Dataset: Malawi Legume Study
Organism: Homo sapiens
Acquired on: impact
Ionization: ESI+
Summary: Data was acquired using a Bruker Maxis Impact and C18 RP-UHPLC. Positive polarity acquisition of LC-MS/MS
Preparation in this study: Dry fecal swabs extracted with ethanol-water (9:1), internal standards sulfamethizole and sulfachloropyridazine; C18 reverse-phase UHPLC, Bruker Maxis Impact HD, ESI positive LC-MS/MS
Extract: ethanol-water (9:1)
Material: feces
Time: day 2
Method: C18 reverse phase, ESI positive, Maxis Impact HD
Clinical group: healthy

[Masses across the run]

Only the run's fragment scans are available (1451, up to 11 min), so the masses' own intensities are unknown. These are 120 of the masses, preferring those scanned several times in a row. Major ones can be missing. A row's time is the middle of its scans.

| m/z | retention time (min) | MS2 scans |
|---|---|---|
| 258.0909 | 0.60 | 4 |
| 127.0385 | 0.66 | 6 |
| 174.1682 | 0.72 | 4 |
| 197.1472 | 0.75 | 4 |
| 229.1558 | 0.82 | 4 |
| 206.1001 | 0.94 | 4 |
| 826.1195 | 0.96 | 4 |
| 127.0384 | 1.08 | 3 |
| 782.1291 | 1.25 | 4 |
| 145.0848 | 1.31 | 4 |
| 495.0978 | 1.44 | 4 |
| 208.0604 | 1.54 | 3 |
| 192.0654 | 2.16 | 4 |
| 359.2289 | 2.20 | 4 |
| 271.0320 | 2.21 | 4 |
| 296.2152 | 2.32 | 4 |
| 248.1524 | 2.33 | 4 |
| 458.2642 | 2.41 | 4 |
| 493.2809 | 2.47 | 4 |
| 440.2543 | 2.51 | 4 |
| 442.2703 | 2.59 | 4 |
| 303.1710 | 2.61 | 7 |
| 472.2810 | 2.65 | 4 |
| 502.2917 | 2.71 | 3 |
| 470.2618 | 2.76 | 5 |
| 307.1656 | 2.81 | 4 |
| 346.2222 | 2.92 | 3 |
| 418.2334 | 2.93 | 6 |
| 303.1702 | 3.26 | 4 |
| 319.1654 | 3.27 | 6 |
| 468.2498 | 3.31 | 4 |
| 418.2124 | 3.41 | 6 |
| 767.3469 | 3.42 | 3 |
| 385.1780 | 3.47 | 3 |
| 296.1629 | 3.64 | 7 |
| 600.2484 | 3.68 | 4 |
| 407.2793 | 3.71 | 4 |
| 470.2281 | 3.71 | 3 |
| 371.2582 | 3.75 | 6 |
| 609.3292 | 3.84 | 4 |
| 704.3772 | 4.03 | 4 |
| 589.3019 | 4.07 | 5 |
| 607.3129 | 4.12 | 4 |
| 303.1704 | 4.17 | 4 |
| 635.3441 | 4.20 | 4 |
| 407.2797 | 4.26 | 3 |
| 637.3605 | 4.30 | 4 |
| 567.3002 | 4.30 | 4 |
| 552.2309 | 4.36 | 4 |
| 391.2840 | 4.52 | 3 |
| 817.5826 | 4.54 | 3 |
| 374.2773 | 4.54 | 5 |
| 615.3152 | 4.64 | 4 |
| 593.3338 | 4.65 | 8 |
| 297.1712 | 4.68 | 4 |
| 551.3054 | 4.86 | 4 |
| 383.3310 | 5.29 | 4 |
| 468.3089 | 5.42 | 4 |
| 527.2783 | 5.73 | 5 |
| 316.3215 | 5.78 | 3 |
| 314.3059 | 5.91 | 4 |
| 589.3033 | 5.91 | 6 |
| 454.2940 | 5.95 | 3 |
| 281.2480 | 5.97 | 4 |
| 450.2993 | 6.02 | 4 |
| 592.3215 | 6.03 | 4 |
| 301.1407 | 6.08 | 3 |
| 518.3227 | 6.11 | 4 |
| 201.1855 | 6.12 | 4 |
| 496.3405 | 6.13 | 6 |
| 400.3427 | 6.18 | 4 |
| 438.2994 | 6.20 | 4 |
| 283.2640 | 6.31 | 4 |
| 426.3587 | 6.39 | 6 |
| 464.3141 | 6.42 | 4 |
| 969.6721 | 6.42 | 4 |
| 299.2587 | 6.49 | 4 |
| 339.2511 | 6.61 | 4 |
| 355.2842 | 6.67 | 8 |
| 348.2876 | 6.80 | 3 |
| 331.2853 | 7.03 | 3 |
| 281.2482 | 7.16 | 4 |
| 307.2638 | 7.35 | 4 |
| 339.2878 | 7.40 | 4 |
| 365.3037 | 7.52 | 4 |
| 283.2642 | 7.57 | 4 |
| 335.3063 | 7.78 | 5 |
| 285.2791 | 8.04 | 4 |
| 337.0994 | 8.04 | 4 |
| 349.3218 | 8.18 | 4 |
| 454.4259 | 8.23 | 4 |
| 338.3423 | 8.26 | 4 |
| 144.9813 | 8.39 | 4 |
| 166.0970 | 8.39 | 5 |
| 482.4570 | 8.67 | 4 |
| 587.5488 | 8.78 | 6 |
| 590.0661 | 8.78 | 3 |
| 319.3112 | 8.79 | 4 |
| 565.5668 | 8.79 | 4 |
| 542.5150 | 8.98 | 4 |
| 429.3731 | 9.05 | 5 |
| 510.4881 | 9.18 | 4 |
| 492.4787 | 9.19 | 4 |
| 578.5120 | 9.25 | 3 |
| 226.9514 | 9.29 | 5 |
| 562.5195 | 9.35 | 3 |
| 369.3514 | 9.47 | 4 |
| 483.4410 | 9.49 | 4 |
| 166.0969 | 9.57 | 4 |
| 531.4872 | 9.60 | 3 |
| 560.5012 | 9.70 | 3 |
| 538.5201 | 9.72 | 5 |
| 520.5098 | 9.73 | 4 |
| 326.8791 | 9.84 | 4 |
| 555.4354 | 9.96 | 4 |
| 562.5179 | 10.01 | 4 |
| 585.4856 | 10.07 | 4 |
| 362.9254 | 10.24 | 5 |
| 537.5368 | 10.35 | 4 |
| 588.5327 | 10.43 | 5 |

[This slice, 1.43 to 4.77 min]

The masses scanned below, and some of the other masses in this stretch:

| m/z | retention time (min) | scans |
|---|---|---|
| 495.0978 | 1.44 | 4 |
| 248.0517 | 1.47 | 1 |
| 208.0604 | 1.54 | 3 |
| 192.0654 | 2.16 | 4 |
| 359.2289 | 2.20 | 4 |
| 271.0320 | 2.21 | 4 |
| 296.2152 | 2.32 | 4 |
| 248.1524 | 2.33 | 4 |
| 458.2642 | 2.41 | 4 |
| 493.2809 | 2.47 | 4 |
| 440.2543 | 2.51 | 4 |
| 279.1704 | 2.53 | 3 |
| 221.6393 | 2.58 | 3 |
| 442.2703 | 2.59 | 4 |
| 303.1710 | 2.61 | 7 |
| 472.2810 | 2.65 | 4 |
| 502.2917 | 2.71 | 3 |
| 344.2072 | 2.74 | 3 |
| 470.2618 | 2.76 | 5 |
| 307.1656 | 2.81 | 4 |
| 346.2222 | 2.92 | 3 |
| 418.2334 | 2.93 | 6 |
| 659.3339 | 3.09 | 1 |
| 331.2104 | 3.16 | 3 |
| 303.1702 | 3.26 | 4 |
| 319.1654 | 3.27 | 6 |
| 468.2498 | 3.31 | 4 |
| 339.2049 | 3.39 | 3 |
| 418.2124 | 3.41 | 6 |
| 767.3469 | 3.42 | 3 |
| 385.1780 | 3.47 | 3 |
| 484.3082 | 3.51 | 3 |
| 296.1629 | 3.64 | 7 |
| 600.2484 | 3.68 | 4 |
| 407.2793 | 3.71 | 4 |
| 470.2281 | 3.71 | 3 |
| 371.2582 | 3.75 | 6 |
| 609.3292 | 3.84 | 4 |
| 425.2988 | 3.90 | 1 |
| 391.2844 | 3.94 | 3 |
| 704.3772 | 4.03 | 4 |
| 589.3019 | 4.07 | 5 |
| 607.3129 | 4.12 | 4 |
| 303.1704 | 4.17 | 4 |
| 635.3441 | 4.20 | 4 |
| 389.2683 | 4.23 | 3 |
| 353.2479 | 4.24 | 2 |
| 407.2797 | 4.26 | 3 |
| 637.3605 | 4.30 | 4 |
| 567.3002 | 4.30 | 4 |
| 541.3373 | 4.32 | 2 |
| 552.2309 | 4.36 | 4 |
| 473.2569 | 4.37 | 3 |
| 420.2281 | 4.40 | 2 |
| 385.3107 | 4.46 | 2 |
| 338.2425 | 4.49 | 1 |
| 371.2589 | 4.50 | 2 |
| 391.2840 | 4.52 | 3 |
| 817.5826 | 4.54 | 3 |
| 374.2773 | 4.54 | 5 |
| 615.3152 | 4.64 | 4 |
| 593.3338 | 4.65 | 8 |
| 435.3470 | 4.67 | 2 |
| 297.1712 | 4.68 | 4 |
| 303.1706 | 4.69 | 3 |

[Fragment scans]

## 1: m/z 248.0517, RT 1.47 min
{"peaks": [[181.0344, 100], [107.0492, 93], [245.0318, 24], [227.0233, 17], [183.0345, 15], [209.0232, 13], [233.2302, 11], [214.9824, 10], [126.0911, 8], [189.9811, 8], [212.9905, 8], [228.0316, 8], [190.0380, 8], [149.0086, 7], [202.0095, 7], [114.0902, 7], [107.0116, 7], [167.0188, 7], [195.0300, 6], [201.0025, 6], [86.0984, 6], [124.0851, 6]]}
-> Ranked ion formulas (unconfirmed): C7H10N3O7+, score 0.11.

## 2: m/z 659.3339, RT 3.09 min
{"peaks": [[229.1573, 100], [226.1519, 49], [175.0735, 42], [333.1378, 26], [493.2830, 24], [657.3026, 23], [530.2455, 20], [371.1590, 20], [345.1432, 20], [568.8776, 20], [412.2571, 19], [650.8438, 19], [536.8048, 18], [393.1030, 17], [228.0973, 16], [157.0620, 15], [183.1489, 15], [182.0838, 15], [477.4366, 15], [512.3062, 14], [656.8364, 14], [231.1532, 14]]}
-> Not annotated.

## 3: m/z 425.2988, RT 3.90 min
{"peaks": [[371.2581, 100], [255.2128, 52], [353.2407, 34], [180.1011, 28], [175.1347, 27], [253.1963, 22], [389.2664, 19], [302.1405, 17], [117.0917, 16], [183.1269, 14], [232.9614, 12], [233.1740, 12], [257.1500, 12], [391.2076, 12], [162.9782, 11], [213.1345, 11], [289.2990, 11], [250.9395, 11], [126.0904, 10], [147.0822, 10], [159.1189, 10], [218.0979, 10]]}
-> Fragments with one fitting formula: 117.0917 C6H13O2+.

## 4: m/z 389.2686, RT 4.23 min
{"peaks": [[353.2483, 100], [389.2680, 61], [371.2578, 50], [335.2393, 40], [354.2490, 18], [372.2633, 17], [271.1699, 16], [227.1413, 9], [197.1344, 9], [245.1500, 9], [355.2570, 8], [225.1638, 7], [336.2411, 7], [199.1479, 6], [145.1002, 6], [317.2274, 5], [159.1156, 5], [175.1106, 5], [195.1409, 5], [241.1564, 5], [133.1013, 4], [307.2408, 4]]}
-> [M+H-H2O]+ of C24H38O5; best candidate, uncertain: 7-Ketodeoxycholic acid, CC(CCC(=O)O)C1CCC2C3C(=O)CC4CC(O)CCC4(C)C3CC(O)C12C. Likely class: Steroids and steroid derivatives.
Candidates, with the chance of each:
  7-Ketodeoxycholic acid, CC(CCC(=O)O)C1CCC2C3C(=O)CC4CC(O)CCC4(C)C3CC(O)C12C as [M+H-H2O]+ (0.70)
  CC(CCC(=O)O)C1CCC2C3=CCC4CC(O)CCC4(C)C3=CC(O)C21C as [M+H]+ (0.04)
  not listed (0.26)

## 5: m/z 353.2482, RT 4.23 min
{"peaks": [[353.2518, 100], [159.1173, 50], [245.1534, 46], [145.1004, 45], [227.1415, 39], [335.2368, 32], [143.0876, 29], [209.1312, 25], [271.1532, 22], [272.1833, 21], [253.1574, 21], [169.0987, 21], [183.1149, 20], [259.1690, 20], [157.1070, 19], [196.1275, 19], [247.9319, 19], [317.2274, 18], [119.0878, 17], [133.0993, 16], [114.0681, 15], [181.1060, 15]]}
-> Ranked ion formulas (unconfirmed): C24H33O2+, score 0.86. Losses from the precursor: H2O to 335.2368, 2 H2O to 317.2274. Fragments with one fitting formula: 159.1173 C12H15+.

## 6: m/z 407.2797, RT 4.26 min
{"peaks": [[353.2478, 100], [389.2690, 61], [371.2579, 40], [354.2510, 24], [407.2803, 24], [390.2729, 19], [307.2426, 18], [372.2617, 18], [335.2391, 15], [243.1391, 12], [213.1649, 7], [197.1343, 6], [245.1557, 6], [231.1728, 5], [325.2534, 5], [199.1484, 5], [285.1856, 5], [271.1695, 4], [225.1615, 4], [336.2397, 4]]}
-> Appears at about the same time as scan 4, and the two masses fit one molecule, C24H38O5, as [M+H-H2O]+ there and [M+H]+ here. From this scan alone: [M+H]+ of C24H38O5; best candidate, uncertain: 3-alpha-7-beta-12-keto, CC(CCC(=O)O)C1CCC2C3C(O)CC4CC(O)CCC4(C)C3CC(=O)C12C. Likely class: Steroids and steroid derivatives.
Candidates for C24H38O5 [M+H]+, with the chance of each:
  3-alpha-7-beta-12-keto, CC(CCC(=O)O)C1CCC2C3C(O)CC4CC(O)CCC4(C)C3CC(=O)C12C (0.57)
  3alpha,12beta-Dihydroxy-11-oxo-5beta-cholan-24-oic Acid, CC(CCC(=O)O)C1CCC2C3CCC4CC(O)CCC4(C)C3C(=O)C(O)C12C (0.05)
  CC(CCC(=O)O)C1CC(=O)C2C3CCC4CC(O)CCC4(C)C3CC(O)C12C (0.04)
  not listed (0.34)

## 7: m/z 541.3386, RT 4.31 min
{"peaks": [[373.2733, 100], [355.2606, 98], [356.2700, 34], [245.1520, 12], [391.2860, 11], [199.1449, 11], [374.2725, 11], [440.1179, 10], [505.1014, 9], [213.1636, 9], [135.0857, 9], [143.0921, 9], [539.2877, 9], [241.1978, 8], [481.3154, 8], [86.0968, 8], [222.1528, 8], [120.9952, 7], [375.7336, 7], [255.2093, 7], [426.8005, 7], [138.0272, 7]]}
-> Ion formula probably C29H49O9+. Likely class: Steroids and steroid derivatives.

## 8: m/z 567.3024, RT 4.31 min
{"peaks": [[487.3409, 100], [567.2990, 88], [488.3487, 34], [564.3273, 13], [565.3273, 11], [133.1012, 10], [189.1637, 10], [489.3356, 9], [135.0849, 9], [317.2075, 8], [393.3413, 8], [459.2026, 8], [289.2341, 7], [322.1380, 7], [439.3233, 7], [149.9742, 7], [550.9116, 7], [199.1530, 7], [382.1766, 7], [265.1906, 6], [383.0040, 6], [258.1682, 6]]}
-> Fragments with one fitting formula: 133.1012 C10H13+.

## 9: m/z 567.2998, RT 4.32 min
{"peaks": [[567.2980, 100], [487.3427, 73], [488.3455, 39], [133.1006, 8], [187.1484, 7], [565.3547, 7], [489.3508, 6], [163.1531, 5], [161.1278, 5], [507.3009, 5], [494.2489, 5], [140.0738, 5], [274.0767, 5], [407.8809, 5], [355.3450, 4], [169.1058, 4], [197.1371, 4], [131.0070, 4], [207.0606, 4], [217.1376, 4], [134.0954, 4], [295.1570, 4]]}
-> Losses from the precursor: SO3 to 487.3427. Fragments with one fitting formula: 133.1006 C10H13+.

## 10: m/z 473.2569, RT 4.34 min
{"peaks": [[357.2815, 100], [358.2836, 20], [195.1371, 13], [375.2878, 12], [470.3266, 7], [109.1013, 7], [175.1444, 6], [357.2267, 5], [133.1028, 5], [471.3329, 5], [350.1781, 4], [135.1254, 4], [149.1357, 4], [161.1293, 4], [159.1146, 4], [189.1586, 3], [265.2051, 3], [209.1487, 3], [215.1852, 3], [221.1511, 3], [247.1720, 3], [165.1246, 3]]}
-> Likely formula C24H40O7S ([M+H]+, ion C24H41O7S+). Likely class: Steroids and steroid derivatives.

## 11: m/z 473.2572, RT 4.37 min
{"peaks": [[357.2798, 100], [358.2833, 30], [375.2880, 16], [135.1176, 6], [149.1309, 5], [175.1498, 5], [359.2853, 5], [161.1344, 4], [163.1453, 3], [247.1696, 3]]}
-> The ion is C24H41O7S+. A better scan would help confirm this.

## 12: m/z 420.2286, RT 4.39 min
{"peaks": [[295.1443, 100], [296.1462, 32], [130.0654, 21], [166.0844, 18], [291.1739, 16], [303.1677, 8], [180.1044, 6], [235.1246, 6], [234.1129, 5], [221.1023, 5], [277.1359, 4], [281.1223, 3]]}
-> Ion formula probably C25H30N3O3+.

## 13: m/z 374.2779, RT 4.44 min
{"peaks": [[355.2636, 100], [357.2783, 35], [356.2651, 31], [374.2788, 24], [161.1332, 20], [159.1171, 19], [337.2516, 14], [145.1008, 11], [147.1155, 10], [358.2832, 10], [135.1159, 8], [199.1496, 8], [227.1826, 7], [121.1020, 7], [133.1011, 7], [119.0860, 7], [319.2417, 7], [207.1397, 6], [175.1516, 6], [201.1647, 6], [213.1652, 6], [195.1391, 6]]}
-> Fragments with one fitting formula: 161.1332 C12H17+, 159.1171 C12H15+, 145.1008 C11H13+, 133.1011 C10H13+, 121.1020 C9H13+.

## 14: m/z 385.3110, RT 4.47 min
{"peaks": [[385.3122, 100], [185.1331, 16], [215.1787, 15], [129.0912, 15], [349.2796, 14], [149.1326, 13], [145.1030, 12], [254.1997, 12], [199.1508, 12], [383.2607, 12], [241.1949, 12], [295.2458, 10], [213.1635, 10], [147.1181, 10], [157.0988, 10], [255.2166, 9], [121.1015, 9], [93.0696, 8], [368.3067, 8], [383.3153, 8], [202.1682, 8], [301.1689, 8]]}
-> Ion formula probably C26H41O2+.

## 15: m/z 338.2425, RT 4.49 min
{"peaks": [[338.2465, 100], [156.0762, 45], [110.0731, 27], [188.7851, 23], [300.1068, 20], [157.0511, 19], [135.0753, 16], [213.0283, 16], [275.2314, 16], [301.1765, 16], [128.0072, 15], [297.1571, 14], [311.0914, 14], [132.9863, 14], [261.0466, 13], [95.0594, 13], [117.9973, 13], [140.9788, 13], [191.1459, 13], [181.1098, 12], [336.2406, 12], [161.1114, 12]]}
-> Ion formula probably C18H32N3O3+. A better scan would help confirm this.

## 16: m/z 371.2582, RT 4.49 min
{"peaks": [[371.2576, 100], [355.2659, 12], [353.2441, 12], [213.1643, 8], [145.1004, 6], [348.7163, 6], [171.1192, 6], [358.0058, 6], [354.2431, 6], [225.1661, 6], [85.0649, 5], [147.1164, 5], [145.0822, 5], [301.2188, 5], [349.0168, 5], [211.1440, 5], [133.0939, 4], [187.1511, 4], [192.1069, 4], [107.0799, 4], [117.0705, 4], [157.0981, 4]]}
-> The ion is C24H35O3+. May be an in-source fragment.

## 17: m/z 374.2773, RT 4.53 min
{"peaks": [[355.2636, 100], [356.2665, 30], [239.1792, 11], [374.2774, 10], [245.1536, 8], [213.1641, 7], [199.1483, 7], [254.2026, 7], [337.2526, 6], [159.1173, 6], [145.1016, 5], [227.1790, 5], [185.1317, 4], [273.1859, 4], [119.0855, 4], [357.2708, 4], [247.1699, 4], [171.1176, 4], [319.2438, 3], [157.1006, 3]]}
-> Fragments with one fitting formula: 159.1173 C12H15+, 145.1016 C11H13+.

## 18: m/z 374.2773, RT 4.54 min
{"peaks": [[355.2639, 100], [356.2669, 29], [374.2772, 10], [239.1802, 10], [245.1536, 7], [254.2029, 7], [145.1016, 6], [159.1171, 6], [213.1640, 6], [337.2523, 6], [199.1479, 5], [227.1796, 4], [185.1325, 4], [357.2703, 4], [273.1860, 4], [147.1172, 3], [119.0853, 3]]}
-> Fragments with one fitting formula: 159.1171 C12H15+, 145.1016 C11H13+.

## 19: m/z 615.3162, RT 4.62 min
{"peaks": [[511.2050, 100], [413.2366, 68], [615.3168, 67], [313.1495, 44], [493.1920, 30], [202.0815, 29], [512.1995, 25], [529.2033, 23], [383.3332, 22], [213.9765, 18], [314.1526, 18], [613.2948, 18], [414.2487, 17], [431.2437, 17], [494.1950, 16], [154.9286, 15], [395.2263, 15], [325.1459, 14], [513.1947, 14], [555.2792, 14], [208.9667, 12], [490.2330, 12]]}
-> Ion formula probably C33H44N4NaO6+. A better scan would help confirm this.

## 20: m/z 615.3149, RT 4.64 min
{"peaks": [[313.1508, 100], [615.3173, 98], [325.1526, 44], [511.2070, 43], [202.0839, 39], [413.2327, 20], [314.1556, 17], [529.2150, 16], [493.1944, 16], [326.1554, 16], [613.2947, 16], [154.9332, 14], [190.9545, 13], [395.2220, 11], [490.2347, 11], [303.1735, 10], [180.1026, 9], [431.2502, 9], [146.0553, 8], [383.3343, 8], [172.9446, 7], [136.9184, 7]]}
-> [M+Na]+ of C33H44N4O6; best candidate, uncertain: Urobilinogen, CCC1=C(C)C(Cc2[nH]c(Cc3[nH]c(CC4NC(=O)C(C)=C4CC)c(C)c3CCC(=O)O)c(CCC(=O)O)c2C)NC1=O. Likely class: Tetrapyrroles and derivatives.
Candidates for C33H44N4O6 [M+Na]+, with the chance of each:
  Urobilinogen, CCC1=C(C)C(Cc2[nH]c(Cc3[nH]c(CC4NC(=O)C(C)=C4CC)c(C)c3CCC(=O)O)c(CCC(=O)O)c2C)NC1=O (0.62)
  CCC1=C(C)C(Cc2[nH]c(Cc3[nH]c(CC4NC(=O)C(CC)=C4C)c(C)c3CCC(=O)O)c(CCC(=O)O)c2C)NC1=O (0.07)
  not listed (0.31)

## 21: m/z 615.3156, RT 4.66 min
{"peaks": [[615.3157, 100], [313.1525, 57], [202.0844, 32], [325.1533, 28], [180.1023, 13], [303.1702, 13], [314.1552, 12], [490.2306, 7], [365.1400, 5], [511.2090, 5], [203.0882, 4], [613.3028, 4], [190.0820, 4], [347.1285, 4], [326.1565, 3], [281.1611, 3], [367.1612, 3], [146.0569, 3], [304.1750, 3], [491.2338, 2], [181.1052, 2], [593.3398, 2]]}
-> [M+Na]+ of C33H44N4O6; best candidate, uncertain: Urobilinogen, CCC1=C(C)C(Cc2[nH]c(Cc3[nH]c(CC4NC(=O)C(C)=C4CC)c(C)c3CCC(=O)O)c(CCC(=O)O)c2C)NC1=O. Likely class: Tetrapyrroles and derivatives.
Candidates for C33H44N4O6 [M+Na]+, with the chance of each:
  Urobilinogen, CCC1=C(C)C(Cc2[nH]c(Cc3[nH]c(CC4NC(=O)C(C)=C4CC)c(C)c3CCC(=O)O)c(CCC(=O)O)c2C)NC1=O (0.54)
  CCC1=C(C)C(Cc2[nH]c(Cc3[nH]c(CC4NC(=O)C(CC)=C4C)c(C)c3CCC(=O)O)c(CCC(=O)O)c2C)NC1=O (0.16)
  not listed (0.30)

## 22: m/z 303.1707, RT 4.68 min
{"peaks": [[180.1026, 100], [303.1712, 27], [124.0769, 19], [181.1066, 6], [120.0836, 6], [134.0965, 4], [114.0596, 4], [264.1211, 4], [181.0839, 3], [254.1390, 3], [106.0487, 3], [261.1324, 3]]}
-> Likely formula C17H22N2O3 ([M+H]+, ion C17H23N2O3+). A better scan would help confirm this.

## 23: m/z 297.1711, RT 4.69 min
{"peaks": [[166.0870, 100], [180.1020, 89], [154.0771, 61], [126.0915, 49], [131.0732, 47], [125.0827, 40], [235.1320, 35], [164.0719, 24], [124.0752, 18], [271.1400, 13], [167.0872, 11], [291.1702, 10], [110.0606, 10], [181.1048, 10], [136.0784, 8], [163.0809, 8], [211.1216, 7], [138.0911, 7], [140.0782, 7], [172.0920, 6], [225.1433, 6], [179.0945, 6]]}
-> Fragments with one fitting formula: 110.0606 C6H8NO+.

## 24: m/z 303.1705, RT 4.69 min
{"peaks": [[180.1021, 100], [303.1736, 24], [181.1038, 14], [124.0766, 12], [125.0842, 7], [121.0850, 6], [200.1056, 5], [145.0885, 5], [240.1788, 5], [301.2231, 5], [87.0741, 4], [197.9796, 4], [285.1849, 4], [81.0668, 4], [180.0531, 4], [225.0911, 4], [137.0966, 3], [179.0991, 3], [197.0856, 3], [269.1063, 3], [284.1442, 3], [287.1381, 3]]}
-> Ion formula probably C17H23N2O3+. May be an in-source fragment.

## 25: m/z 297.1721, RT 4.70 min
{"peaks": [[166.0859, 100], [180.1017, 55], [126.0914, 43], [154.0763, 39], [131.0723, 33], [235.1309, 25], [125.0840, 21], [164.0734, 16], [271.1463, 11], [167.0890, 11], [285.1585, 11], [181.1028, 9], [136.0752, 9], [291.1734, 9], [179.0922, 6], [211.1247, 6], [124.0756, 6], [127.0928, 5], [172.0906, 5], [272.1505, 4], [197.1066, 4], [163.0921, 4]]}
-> Ranked ion formulas (unconfirmed): C17H21N4O+, score 0.32.

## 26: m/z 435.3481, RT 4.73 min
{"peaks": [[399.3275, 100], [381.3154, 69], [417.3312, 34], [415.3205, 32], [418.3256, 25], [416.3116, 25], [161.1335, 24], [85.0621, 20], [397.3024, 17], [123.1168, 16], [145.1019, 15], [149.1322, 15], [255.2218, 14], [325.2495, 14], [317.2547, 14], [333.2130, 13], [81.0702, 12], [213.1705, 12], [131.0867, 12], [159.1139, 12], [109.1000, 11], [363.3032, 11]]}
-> Ion formula probably C27H47O4+.

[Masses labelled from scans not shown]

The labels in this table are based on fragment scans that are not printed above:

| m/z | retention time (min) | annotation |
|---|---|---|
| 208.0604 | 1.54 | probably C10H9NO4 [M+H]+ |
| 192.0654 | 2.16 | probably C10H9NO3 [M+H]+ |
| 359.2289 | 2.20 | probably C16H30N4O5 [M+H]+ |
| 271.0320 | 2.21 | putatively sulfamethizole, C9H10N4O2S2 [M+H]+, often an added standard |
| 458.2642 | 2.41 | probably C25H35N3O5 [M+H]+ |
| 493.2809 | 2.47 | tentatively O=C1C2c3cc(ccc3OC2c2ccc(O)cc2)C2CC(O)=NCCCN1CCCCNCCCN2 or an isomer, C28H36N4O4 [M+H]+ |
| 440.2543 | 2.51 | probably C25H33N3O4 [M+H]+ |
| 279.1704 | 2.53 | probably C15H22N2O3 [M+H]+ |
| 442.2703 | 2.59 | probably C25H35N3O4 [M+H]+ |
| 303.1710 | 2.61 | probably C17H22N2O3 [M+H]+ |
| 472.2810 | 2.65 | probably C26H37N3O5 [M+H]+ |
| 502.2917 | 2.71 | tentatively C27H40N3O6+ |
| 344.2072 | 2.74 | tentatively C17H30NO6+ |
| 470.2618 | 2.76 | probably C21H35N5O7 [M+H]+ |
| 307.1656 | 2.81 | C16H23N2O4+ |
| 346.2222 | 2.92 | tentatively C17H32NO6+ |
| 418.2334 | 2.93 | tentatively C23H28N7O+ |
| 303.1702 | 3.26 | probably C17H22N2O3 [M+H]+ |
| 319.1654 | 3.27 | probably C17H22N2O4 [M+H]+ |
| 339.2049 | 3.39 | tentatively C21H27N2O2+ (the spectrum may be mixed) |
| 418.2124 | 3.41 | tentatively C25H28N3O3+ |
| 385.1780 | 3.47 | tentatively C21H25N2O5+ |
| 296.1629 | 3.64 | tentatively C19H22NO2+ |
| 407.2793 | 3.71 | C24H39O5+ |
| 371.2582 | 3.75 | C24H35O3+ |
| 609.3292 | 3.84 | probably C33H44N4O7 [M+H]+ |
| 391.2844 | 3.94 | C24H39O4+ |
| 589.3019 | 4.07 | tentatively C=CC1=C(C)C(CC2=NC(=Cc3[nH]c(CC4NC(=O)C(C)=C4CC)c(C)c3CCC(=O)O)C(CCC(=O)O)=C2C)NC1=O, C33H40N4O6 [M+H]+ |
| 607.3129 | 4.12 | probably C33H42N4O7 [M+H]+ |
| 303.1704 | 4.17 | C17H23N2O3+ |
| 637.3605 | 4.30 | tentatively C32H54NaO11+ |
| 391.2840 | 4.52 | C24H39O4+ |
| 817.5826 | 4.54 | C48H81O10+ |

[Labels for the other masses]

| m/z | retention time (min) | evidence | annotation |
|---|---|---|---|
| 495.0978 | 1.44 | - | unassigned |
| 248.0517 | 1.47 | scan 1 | unassigned |
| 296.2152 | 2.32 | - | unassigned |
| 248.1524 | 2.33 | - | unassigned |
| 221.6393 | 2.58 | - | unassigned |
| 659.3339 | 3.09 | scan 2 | unassigned |
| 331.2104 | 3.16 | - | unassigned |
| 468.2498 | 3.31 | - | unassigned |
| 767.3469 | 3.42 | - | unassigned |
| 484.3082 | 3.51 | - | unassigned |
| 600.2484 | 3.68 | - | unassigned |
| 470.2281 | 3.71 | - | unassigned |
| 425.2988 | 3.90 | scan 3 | unassigned |
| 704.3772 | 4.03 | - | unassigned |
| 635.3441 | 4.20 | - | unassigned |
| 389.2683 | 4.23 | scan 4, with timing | tentatively 7-Ketodeoxycholic acid, C24H38O5 [M+H-H2O]+, though it may just be [M+H-H2O]+ of the molecule that gives 407.2797 (tentatively 3-alpha-7-beta-12-keto) |
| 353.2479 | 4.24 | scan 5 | unassigned |
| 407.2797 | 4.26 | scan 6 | tentatively 3-alpha-7-beta-12-keto, C24H38O5 [M+H]+ |
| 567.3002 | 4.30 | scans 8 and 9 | unassigned |
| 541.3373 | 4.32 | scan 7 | tentatively C29H49O9+ |
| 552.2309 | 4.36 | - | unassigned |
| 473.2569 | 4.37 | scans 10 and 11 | probably C24H40O7S [M+H]+ |
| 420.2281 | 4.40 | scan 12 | tentatively C25H30N3O3+ |
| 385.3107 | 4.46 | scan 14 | tentatively C26H41O2+ |
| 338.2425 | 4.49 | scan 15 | tentatively C18H32N3O3+ |
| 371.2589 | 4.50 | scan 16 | probably C24H35O3+ |
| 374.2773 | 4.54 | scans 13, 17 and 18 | unassigned |
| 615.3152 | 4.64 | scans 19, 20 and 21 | tentatively Urobilinogen, C33H44N4O6 [M+Na]+ |
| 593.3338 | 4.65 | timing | probably [M+H]+ of the molecule that gives 615.3152 (tentatively Urobilinogen) |
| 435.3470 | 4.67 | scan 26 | tentatively C27H47O4+ |
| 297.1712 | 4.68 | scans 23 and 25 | unassigned |
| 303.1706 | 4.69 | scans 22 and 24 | probably C17H22N2O3 [M+H]+ |

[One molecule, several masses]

- At 4.64 min, 2 masses probably come from one molecule, tentatively Urobilinogen (C33H44N4O6): 615.3152 [M+Na]+ and 593.3338 [M+H]+.